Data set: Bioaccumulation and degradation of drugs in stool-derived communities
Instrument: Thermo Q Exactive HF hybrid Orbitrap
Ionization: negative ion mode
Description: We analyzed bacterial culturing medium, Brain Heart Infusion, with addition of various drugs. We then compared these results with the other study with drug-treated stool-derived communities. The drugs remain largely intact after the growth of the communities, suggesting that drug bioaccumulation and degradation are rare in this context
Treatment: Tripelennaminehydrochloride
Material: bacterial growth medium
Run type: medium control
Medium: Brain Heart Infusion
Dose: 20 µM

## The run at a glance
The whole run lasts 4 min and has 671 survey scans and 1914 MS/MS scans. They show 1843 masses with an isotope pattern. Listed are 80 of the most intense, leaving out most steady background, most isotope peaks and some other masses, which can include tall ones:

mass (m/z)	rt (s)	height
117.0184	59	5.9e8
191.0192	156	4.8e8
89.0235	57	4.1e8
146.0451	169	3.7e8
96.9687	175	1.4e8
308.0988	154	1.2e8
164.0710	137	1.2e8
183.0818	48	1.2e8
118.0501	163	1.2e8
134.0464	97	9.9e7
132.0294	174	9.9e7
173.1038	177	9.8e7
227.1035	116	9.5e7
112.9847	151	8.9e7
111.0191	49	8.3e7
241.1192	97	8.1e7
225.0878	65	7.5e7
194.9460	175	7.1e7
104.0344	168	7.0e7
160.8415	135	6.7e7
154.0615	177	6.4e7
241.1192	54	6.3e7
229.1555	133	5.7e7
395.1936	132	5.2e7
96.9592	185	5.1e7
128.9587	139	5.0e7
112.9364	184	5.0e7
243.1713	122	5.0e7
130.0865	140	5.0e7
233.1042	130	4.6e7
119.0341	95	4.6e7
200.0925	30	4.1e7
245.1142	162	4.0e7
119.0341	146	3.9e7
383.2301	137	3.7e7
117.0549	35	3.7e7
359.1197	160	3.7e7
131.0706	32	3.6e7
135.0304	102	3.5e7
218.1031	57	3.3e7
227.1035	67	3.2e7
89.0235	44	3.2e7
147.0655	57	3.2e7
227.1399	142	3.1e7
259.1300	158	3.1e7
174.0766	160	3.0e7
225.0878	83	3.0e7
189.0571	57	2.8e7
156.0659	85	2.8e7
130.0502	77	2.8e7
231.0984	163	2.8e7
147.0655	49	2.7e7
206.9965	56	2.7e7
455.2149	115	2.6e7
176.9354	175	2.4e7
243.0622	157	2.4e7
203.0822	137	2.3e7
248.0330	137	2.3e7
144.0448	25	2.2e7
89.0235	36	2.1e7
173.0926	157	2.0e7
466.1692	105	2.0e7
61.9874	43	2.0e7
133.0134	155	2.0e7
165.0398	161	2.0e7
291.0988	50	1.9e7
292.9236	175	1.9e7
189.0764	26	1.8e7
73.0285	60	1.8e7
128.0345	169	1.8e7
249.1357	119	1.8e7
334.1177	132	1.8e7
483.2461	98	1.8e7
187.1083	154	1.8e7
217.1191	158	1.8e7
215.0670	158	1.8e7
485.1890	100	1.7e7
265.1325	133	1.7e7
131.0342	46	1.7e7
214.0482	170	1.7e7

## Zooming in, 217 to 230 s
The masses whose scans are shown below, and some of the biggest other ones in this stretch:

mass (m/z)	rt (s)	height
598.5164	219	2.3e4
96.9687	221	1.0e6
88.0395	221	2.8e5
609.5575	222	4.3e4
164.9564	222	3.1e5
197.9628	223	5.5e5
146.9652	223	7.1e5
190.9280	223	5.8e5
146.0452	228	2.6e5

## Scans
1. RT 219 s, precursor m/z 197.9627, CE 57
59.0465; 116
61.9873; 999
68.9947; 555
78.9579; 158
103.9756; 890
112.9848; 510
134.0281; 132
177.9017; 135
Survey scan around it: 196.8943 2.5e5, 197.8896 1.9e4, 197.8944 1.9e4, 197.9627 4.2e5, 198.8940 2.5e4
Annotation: Likely salt cluster ion: C2NO5F3Na-.

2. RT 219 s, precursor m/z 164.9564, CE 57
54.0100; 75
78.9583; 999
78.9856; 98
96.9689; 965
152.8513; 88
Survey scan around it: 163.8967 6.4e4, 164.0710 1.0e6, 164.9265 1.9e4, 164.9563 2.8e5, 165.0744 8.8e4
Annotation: Likely inorganic or metal-containing ion.

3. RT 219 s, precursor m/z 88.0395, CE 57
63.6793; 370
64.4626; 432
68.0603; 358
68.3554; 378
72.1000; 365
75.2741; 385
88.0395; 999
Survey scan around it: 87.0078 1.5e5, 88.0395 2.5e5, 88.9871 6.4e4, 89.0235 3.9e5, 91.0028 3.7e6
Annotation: Best ion formula, uncertain: C3H6NO2-. Possibly formed in the source. Much of the strong signal is not assigned to this ion.

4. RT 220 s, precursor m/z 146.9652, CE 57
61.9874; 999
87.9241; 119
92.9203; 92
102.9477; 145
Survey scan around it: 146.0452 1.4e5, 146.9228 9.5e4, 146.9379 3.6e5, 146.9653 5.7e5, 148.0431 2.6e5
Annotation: Likely inorganic or metal-containing ion. This scan alone may not settle the call. The spectrum may be mixed.

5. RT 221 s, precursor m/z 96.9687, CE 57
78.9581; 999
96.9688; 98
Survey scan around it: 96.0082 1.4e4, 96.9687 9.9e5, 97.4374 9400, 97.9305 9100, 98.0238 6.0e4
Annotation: Best ion formula, uncertain: CH2ClO3-. This scan alone may not settle the call.
Assigned peaks:
  78.9581 CClO2- (H2O lost)
  96.9688 CH2ClO3- precursor

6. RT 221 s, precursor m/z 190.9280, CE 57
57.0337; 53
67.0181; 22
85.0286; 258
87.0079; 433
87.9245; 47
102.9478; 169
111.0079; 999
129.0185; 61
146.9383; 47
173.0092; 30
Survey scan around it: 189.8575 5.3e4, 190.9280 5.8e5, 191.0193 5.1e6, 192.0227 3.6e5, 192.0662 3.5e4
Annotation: Likely inorganic or metal-containing ion. This scan alone may not settle the call. The spectrum may be mixed.

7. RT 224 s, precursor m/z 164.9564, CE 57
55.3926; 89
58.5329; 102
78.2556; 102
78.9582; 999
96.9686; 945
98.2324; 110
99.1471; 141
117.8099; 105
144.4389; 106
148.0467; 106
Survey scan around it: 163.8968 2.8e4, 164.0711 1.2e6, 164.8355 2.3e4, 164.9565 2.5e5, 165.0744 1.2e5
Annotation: Best ion formula, uncertain: C2H3ClNaO5-. Another ion of the same compound would help confirm this.
Assigned peaks:
  78.9582 CClO2- (CH3NaO3 lost)
  96.9686 CH2ClO3- (CHNaO2 lost)

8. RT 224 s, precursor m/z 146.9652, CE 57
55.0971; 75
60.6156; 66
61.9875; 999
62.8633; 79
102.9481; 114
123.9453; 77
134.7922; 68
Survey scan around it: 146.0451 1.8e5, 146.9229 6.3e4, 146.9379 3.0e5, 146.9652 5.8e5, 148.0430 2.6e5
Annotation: Likely inorganic or metal-containing ion. This scan alone may not settle the call.

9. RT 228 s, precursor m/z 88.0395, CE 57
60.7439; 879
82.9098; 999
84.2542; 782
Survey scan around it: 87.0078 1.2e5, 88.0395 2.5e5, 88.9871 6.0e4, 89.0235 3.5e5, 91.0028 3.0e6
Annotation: Best ion formula, uncertain: C3H6NO2-. Possibly formed in the source. Much of the strong signal is not assigned to this ion.

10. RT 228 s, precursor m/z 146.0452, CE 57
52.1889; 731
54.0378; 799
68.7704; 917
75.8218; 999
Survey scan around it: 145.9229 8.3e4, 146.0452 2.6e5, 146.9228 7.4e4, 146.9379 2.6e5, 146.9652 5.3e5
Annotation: Composition C5H8NO4-; not identified further. This scan alone may not settle the call. Much of the strong signal is not assigned to this ion.

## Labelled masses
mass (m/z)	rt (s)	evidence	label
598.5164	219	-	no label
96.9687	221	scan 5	tentatively CH2ClO3-
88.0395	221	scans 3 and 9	tentatively C3H6NO2- (the spectrum may be mixed)
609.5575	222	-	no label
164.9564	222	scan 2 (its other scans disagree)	probably an inorganic or metal-containing ion
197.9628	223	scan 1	probably a salt cluster ion
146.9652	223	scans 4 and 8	probably an inorganic or metal-containing ion
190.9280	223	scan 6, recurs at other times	probably an inorganic or metal-containing ion (perhaps background, or a peak's tail)
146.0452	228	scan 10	probably C5H8NO4- (the spectrum may be mixed)